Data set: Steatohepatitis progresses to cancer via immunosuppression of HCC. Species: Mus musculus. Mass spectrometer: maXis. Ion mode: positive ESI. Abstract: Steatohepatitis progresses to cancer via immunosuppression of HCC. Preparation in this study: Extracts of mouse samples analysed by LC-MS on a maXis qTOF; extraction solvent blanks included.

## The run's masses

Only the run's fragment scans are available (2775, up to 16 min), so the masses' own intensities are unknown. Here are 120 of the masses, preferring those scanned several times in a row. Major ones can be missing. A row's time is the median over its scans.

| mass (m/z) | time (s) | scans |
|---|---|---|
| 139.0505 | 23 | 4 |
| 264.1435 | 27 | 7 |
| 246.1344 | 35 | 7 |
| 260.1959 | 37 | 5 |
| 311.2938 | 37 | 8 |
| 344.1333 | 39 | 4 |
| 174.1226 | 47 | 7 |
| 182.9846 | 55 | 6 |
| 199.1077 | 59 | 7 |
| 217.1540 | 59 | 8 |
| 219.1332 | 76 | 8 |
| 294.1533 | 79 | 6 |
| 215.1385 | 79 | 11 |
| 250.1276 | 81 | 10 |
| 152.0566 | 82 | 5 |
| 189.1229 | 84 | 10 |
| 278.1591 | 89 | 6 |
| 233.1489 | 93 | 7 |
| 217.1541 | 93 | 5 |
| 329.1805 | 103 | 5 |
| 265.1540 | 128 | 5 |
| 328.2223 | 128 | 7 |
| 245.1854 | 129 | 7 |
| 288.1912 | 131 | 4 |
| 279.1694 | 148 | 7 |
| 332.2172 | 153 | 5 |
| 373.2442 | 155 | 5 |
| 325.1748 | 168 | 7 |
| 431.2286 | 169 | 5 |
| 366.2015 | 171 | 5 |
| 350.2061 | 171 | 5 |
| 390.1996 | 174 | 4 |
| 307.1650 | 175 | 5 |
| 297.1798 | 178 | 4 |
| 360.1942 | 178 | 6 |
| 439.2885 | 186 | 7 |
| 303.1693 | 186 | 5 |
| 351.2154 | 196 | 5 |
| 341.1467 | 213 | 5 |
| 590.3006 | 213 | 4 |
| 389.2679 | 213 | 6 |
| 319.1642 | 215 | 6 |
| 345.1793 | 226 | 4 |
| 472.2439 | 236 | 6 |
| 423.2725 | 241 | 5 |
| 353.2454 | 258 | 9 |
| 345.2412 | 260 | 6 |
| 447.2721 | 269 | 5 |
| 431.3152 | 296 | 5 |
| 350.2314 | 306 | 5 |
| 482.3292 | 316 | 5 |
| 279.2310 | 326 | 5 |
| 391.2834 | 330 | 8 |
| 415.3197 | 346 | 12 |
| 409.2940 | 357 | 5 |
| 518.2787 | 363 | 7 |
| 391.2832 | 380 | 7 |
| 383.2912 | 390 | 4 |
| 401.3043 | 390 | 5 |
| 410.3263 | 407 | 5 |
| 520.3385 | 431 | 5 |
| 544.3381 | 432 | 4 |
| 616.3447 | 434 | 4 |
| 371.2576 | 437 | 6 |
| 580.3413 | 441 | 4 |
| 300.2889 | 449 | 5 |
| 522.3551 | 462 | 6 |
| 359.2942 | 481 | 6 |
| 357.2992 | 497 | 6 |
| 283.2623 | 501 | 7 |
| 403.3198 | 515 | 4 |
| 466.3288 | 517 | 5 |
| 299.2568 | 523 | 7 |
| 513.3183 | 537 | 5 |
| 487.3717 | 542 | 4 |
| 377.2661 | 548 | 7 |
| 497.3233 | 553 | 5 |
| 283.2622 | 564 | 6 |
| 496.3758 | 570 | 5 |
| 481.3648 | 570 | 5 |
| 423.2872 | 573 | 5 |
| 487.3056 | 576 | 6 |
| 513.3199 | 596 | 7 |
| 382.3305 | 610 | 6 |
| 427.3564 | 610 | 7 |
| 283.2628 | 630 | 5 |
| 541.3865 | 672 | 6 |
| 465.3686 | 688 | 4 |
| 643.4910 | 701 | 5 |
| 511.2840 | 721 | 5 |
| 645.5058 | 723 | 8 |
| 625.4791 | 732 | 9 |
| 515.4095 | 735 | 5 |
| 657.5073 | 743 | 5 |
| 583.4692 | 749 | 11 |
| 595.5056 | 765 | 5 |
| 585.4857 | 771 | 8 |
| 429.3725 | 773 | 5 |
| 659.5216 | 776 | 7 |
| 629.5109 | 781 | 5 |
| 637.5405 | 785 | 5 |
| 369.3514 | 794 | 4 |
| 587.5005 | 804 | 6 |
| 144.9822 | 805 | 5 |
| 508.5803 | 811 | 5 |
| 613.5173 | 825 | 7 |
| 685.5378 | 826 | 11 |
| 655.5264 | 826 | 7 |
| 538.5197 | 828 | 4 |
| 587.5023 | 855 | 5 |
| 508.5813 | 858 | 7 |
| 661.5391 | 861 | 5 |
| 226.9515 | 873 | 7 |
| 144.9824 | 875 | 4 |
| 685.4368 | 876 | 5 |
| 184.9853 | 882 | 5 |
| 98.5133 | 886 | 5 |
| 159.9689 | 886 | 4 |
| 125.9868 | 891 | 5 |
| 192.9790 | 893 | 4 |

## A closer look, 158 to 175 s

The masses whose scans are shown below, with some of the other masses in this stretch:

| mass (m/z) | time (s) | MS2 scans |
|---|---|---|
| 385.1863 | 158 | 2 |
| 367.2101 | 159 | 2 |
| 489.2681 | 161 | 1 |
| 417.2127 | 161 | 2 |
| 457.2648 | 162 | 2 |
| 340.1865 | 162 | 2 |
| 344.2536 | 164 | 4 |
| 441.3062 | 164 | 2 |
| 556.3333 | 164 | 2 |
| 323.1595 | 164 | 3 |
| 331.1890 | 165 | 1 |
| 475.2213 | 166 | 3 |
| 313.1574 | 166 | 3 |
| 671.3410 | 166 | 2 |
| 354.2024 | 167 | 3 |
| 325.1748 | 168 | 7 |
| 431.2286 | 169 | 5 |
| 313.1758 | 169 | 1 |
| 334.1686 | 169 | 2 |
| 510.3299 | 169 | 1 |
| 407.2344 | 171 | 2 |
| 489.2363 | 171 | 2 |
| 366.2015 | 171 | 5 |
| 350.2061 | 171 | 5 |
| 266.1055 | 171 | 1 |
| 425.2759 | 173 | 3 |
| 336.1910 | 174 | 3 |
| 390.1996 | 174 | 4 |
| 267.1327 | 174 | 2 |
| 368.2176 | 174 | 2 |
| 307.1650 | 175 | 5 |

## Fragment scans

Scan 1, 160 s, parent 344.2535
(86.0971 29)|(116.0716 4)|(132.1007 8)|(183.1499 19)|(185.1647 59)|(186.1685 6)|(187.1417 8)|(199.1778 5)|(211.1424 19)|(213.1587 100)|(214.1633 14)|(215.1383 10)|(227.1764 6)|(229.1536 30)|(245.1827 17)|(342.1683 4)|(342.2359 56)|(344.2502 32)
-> Likely formula C17H33N3O4 ([M+H]+, ion C17H34N3O4+). Estimated probability 0.98.
Peak assignments: m/z 229.1536 C11H21N2O3+; m/z 227.1764 C12H23N2O2+; m/z 215.1383 C10H19N2O3+; m/z 213.1587 C11H21N2O2+; m/z 185.1647 C10H21N2O+; m/z 183.1499 C10H19N2O+; m/z 116.0716 C5H10NO2+; m/z 86.0971 C5H12N+

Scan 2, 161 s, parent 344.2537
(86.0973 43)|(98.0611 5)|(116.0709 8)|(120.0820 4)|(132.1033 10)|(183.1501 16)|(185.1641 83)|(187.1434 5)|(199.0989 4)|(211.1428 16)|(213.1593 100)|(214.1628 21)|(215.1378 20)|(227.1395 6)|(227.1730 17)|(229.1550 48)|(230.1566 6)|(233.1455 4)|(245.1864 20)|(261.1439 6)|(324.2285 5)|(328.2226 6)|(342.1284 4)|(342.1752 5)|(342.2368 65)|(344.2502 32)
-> Likely formula C17H33N3O4 ([M+H]+, ion C17H34N3O4+). Estimated probability 0.98.
Peak assignments: m/z 328.2226 C16H30N3O4+ (loss of CH4); m/z 245.1864 C12H25N2O3+ (loss of C5H9NO); m/z 229.1550 C11H21N2O3+; m/z 227.1395 C11H19N2O3+; m/z 213.1593 C11H21N2O2+; m/z 187.1434 C9H19N2O2+; m/z 185.1641 C10H21N2O+; m/z 183.1501 C10H19N2O+; m/z 116.0709 C5H10NO2+; m/z 98.0611 C5H8NO+; m/z 86.0973 C5H12N+

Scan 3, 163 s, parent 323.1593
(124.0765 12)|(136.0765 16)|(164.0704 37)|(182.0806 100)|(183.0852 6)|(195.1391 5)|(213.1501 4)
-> Best ion formula, uncertain: C16H23N2O5+. Estimated probability 0.51.
Peak assignments: m/z 195.1391 C12H19O2+; m/z 182.0806 C9H12NO3+; m/z 164.0704 C9H10NO2+; m/z 136.0765 C8H10NO+; m/z 124.0765 C7H10NO+

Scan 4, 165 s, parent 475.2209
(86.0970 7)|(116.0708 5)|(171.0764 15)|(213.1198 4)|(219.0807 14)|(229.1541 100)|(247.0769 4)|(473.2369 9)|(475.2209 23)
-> Likely formula C20H34N4O7S ([M+H]+, ion C20H35N4O7S+). Estimated probability 0.93.
Ranked candidates for C20H34N4O7S [M+H]+: CCC(C)C(NC(=O)C1CCCN1C(=O)C(CCSC)NC(=O)C(N)CC(=O)O)C(=O)O (in silico): 10%; CSCCC(NC(=O)C(N)CC(=O)O)C(=O)N1CCCC1C(=O)NC(CC(C)C)C(=O)O (in silico): 4%; none of these: 86%
Peak assignments: m/z 475.2209 C20H35N4O7S+ precursor; m/z 247.0769 C17H11O2+; m/z 229.1541 C11H21N2O3+; m/z 213.1198 C5H17N4O5+; m/z 171.0764 C7H11N2O3+; m/z 116.0708 C5H10NO2+; m/z 86.0970 C5H12N+

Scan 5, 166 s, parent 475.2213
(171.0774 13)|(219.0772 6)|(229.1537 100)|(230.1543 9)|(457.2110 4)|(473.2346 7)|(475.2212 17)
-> Likely formula C20H34N4O7S ([M+H]+, ion C20H35N4O7S+). Estimated probability 0.94.
Ranked candidates for C20H34N4O7S [M+H]+: CCC(C)C(NC(=O)C1CCCN1C(=O)C(CCSC)NC(=O)C(N)CC(=O)O)C(=O)O (in silico): 10%; CSCCC(NC(=O)C(N)CC(=O)O)C(=O)N1CCCC1C(=O)NC(CC(C)C)C(=O)O (in silico): 4%; none of these: 86%
Peak assignments: m/z 475.2212 C20H35N4O7S+ precursor; m/z 457.2110 C20H33N4O6S+ (loss of H2O); m/z 229.1537 C11H21N2O3+; m/z 219.0772 C11H11N2O3+; m/z 171.0774 C7H11N2O3+

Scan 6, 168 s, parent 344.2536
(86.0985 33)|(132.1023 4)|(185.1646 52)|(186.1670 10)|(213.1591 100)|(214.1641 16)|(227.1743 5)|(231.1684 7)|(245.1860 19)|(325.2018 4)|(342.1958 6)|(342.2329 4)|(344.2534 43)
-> Likely formula C17H33N3O4 ([M+H]+, ion C17H34N3O4+). This scan alone may not settle the call. Estimated probability 0.74.
Ranked candidates for C17H33N3O4 [M+H]+: Val-Ile-Ile, CCC(C)C(NC(=O)C(NC(=O)C(N)C(C)C)C(C)CC)C(=O)O: 25%; Val-Ile-Leu, CCC(C)C(NC(=O)C(N)C(C)C)C(=O)NC(CC(C)C)C(=O)O: 5%; Ile-Val-Ile, CCC(C)C(N)C(=O)NC(C(=O)NC(C(=O)O)C(C)CC)C(C)C: 3%; Ile-Val-Leu, CCC(C)C(N)C(=O)NC(C(=O)NC(CC(C)C)C(=O)O)C(C)C: 3%; Leu-Val-Ile, CCC(C)C(NC(=O)C(NC(=O)C(N)CC(C)C)C(C)C)C(=O)O: 3%; none of these: 61%
Peak assignments: m/z 344.2534 C17H34N3O4+ precursor; m/z 245.1860 C12H25N2O3+ (loss of C5H9NO); m/z 227.1743 C12H23N2O2+; m/z 213.1591 C11H21N2O2+; m/z 185.1646 C10H21N2O+; m/z 132.1023 C6H14NO2+

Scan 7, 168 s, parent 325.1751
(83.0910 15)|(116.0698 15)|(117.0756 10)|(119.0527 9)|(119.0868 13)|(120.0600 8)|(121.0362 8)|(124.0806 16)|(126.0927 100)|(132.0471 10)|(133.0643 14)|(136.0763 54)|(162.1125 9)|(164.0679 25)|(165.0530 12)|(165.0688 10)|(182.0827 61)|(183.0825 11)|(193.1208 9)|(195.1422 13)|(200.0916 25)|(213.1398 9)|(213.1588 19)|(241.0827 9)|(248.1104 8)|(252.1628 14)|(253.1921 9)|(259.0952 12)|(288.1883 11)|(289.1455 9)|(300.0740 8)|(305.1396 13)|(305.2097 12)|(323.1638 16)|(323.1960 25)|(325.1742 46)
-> Best ion formula, uncertain: C16H25N2O5+. This scan alone may not settle the call.

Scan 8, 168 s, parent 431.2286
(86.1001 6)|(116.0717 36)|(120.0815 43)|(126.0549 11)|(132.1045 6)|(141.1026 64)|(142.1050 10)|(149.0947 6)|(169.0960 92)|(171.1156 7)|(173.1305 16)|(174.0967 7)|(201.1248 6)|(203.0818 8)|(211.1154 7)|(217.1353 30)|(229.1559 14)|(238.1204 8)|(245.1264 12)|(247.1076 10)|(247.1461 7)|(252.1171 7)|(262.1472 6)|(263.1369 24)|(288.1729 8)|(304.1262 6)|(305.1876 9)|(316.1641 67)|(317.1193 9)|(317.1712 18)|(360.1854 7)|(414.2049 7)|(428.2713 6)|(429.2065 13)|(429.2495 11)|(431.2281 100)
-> Likely formula C22H30N4O5 ([M+H]+, ion C22H31N4O5+). Estimated probability 0.94.
Ranked candidates for C22H30N4O5 [M+H]+: CC(N)C(=O)N1CCCC1C(=O)NC(Cc1ccccc1)C(=O)N1CCCC1C(=O)O (in silico): 22%; none of these: 78%
Peak assignments: m/z 431.2281 C22H31N4O5+ precursor; m/z 414.2049 C22H28N3O5+ (loss of NH3); m/z 316.1641 C17H22N3O3+; m/z 305.1876 C17H25N2O3+; m/z 247.1076 C13H15N2O3+; m/z 229.1559 C11H21N2O3+; m/z 203.0818 C11H11N2O2+; m/z 141.1026 C7H13N2O+; m/z 126.0549 C6H8NO2+; m/z 120.0815 C8H10N+; m/z 116.0717 C5H10NO2+

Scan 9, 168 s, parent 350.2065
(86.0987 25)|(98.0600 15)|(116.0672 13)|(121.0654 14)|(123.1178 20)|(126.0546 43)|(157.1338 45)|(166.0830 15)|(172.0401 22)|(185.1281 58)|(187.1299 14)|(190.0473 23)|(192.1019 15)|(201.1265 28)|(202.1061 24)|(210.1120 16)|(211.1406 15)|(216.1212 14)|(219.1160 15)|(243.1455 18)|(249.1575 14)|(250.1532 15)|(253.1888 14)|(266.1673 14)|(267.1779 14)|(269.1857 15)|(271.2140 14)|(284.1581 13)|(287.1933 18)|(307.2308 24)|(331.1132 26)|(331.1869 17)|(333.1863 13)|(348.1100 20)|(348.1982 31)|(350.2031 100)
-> By mass alone: 157.1338 C8H17N2O+, 123.1178 C9H15+, 121.0654 C8H9O+. Tentative formulas, best first: C18H28N3O4+, score 0.13.

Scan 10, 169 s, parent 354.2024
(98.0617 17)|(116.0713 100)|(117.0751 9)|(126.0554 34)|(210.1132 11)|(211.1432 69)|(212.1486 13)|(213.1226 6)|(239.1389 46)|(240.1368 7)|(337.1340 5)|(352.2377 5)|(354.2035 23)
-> Likely formula C17H27N3O5 ([M+H]+, ion C17H28N3O5+). Estimated probability 0.95.
Ranked candidates for C17H27N3O5 [M+H]+: CCC(C)C(NC(=O)C1CCCN1C=O)C(=O)N1CCCC1C(=O)O (in silico): 12%; CC(C)CC(NC(=O)C1CCCN1C=O)C(=O)N1CCCC1C(=O)O (in silico): 6%; none of these: 82%
Peak assignments: m/z 354.2035 C17H28N3O5+ precursor; m/z 239.1389 C12H19N2O3+; m/z 213.1226 C10H17N2O3+; m/z 211.1432 C11H19N2O2+; m/z 210.1132 C11H16NO3+; m/z 126.0554 C6H8NO2+; m/z 116.0713 C5H10NO2+

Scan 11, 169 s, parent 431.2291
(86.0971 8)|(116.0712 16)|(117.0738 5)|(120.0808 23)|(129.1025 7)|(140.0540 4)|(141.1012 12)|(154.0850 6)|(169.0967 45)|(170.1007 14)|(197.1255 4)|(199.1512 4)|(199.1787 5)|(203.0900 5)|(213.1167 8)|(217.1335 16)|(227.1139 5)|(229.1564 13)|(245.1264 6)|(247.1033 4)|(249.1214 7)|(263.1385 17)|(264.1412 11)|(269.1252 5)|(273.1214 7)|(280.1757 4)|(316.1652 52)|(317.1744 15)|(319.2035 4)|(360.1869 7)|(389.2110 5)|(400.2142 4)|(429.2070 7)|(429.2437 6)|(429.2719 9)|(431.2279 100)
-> Best ion formula, uncertain: C22H31N4O5+. Estimated probability 0.57.
Peak assignments: m/z 431.2279 C22H31N4O5+ precursor; m/z 319.2035 C18H27N2O3+; m/z 317.1744 C19H25O4+; m/z 316.1652 C17H22N3O3+; m/z 269.1252 C11H17N4O4+; m/z 263.1385 C14H19N2O3+; m/z 247.1033 C8H15N4O5+; m/z 229.1564 C14H19N3+•; m/z 227.1139 C9H15N4O3+; m/z 217.1335 C13H17N2O+; m/z 197.1255 C5H17N4O4+; m/z 169.0967 C8H13N2O2+; m/z 154.0850 C6H10N4O+•; m/z 129.1025 C6H13N2O+; m/z 120.0808 C8H10N+; m/z 116.0712 C5H10NO2+; m/z 86.0971 C5H12N+

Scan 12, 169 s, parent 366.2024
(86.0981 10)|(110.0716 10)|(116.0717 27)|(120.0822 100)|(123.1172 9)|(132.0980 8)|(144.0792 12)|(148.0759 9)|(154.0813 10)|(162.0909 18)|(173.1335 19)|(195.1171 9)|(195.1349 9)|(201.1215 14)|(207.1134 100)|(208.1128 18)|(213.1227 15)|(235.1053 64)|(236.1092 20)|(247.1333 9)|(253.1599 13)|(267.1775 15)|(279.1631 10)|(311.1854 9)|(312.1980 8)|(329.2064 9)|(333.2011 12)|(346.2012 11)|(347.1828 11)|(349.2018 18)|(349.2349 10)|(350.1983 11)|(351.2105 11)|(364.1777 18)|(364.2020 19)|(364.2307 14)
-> Likely formula C18H27N3O5 ([M+H]+, ion C18H28N3O5+).

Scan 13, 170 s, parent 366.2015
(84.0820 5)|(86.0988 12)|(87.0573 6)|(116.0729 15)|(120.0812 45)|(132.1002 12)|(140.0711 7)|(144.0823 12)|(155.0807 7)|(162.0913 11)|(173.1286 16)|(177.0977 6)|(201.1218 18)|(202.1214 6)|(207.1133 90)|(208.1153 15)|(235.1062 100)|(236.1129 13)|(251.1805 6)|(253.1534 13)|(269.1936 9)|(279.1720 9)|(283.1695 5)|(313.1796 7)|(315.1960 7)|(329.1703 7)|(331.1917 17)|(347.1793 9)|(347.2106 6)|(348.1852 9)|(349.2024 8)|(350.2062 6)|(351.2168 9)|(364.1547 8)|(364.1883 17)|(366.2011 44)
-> Composition C18H28N3O5+; not identified further. This scan alone may not settle the call.

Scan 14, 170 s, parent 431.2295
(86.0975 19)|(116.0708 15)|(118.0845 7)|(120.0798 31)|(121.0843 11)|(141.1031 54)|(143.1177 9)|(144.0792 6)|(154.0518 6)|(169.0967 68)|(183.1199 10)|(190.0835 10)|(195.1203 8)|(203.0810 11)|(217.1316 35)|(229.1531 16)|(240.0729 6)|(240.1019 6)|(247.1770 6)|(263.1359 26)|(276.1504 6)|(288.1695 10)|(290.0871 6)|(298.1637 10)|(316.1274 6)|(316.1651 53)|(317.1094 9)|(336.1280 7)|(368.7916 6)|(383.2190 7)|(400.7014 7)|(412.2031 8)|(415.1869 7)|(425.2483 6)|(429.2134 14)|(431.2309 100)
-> Best ion formula, uncertain: C22H31N4O5+. Estimated probability 0.57.
Peak assignments: m/z 431.2309 C22H31N4O5+ precursor; m/z 316.1651 C17H22N3O3+; m/z 288.1695 C16H22N3O2+; m/z 263.1359 C9H19N4O5+; m/z 247.1770 C10H23N4O3+; m/z 240.1019 C15H14NO2+; m/z 203.0810 C11H11N2O2+; m/z 169.0967 C8H13N2O2+; m/z 143.1177 C7H15N2O+; m/z 141.1031 C7H13N2O+; m/z 116.0708 C5H10NO2+

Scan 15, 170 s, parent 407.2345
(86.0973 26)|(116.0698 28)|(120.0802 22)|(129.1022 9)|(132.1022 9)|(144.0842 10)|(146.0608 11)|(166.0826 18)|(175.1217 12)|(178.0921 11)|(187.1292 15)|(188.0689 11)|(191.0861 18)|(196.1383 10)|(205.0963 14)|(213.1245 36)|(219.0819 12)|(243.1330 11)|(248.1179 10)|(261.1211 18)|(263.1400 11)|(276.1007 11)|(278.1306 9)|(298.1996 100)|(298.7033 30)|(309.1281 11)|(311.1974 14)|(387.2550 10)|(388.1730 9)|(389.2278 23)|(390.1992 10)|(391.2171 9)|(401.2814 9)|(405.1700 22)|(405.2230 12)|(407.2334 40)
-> By mass alone: 132.1022 C6H14NO2+, 120.0802 C8H10N+, 116.0698 C5H10NO2+, 86.0973 C5H12N+. Possible markers: 120.0802 (phenylalanine immonium), 86.0973 (leucine or isoleucine immonium).

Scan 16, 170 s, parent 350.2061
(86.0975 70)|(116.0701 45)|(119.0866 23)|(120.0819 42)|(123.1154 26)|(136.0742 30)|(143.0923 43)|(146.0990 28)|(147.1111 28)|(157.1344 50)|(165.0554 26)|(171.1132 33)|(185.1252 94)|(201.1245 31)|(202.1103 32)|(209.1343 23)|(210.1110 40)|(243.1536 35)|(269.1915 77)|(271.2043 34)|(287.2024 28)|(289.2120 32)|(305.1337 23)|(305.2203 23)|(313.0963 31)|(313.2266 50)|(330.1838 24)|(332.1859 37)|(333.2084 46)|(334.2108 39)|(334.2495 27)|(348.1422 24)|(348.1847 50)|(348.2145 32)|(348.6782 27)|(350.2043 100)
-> By mass alone: 157.1344 C8H17N2O+, 143.0923 C5H11N4O+, 116.0701 C5H10NO2+.

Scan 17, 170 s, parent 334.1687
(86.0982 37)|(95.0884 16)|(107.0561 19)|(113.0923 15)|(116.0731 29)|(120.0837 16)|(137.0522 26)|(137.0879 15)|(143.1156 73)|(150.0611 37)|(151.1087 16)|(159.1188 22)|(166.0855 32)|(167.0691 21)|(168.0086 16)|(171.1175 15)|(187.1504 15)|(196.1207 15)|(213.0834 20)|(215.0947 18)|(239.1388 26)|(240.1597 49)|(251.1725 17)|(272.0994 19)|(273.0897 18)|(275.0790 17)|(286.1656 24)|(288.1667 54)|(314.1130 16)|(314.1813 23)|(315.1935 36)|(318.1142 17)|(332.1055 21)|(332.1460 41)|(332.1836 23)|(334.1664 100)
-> Best ion formula, uncertain: C15H28NO5S+. This scan alone may not settle the call. Much of the strong signal is not assigned to this ion.

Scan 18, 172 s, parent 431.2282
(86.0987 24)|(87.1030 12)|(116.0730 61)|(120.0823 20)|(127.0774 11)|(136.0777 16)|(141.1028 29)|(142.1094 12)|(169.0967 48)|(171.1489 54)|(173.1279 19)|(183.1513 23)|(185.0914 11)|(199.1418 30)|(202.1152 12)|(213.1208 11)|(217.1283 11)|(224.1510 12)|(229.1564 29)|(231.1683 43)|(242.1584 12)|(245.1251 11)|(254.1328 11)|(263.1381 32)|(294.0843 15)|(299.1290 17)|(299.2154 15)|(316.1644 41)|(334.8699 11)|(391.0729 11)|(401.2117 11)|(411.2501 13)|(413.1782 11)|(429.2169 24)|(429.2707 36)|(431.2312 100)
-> Best ion formula, uncertain: C22H31N4O5+.

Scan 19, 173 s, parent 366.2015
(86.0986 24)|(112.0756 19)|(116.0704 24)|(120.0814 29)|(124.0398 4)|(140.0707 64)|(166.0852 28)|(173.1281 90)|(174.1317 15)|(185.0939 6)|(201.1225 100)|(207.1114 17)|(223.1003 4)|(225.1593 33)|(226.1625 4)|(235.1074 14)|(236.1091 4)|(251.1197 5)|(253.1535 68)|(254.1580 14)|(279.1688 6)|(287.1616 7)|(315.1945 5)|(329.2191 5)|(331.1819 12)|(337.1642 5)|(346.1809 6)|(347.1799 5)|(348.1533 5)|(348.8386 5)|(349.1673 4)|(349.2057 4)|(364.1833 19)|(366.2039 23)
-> Likely formula C18H27N3O5 ([M+H]+, ion C18H28N3O5+). Estimated probability 0.96.
Ranked candidates for C18H27N3O5 [M+H]+: Ser-Leu-Phe, CC(C)CC(NC(=O)C(N)CO)C(=O)NC(Cc1ccccc1)C(=O)O: 8%; Ser-Ile-Phe, CCC(C)C(NC(=O)C(N)CO)C(=O)NC(Cc1ccccc1)C(=O)O: 5%; none of these: 87%
Peak assignments: m/z 366.2039 C18H28N3O5+ precursor; m/z 287.1616 C13H23N2O5+ (loss of C5H5N); m/z 253.1535 C13H21N2O3+; m/z 235.1074 C12H15N2O3+; m/z 225.1593 C12H21N2O2+; m/z 201.1225 C9H17N2O3+; m/z 173.1281 C8H17N2O2+; m/z 140.0707 C7H10NO2+; m/z 124.0398 C6H6NO2+; m/z 120.0814 C8H10N+; m/z 116.0704 C5H10NO2+; m/z 112.0756 C6H10NO+

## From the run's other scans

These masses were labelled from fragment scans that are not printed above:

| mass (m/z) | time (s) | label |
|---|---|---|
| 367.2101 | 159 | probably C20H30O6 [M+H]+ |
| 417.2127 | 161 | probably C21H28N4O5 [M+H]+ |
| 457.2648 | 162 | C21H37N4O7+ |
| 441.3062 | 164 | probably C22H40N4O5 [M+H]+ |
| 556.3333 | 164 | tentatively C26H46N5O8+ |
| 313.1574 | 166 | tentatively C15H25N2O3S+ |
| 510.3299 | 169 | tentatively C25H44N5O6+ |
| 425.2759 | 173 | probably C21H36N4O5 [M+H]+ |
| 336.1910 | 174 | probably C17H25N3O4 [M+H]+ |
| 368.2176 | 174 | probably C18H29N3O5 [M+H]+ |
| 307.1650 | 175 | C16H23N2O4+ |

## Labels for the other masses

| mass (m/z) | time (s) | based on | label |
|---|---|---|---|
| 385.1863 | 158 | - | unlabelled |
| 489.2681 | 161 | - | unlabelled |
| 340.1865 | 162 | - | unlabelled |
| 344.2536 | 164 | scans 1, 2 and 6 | probably C17H33N3O4 [M+H]+ |
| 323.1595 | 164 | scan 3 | tentatively C16H23N2O5+ |
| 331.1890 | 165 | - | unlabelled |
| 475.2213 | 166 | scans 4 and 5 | probably C20H34N4O7S [M+H]+ |
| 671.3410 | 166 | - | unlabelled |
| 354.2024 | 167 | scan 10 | probably C17H27N3O5 [M+H]+ |
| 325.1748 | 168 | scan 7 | tentatively C16H25N2O5+ |
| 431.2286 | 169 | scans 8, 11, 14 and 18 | probably C22H30N4O5 [M+H]+ |
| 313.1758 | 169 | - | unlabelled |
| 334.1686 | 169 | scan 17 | tentatively C15H28NO5S+ (the spectrum may be mixed) |
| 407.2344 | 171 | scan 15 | unlabelled |
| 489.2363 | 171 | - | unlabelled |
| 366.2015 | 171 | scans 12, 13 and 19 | probably C18H27N3O5 [M+H]+ |
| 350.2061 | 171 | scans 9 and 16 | unlabelled |
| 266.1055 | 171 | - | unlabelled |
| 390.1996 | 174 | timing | probably [M+Na]+ of the molecule that gives 368.2176 (C18H29N3O5) |
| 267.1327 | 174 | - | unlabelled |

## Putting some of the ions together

- At 174 s, 2 masses probably come from one molecule, C18H29N3O5: 368.2176 [M+H]+ and 390.1996 [M+Na]+.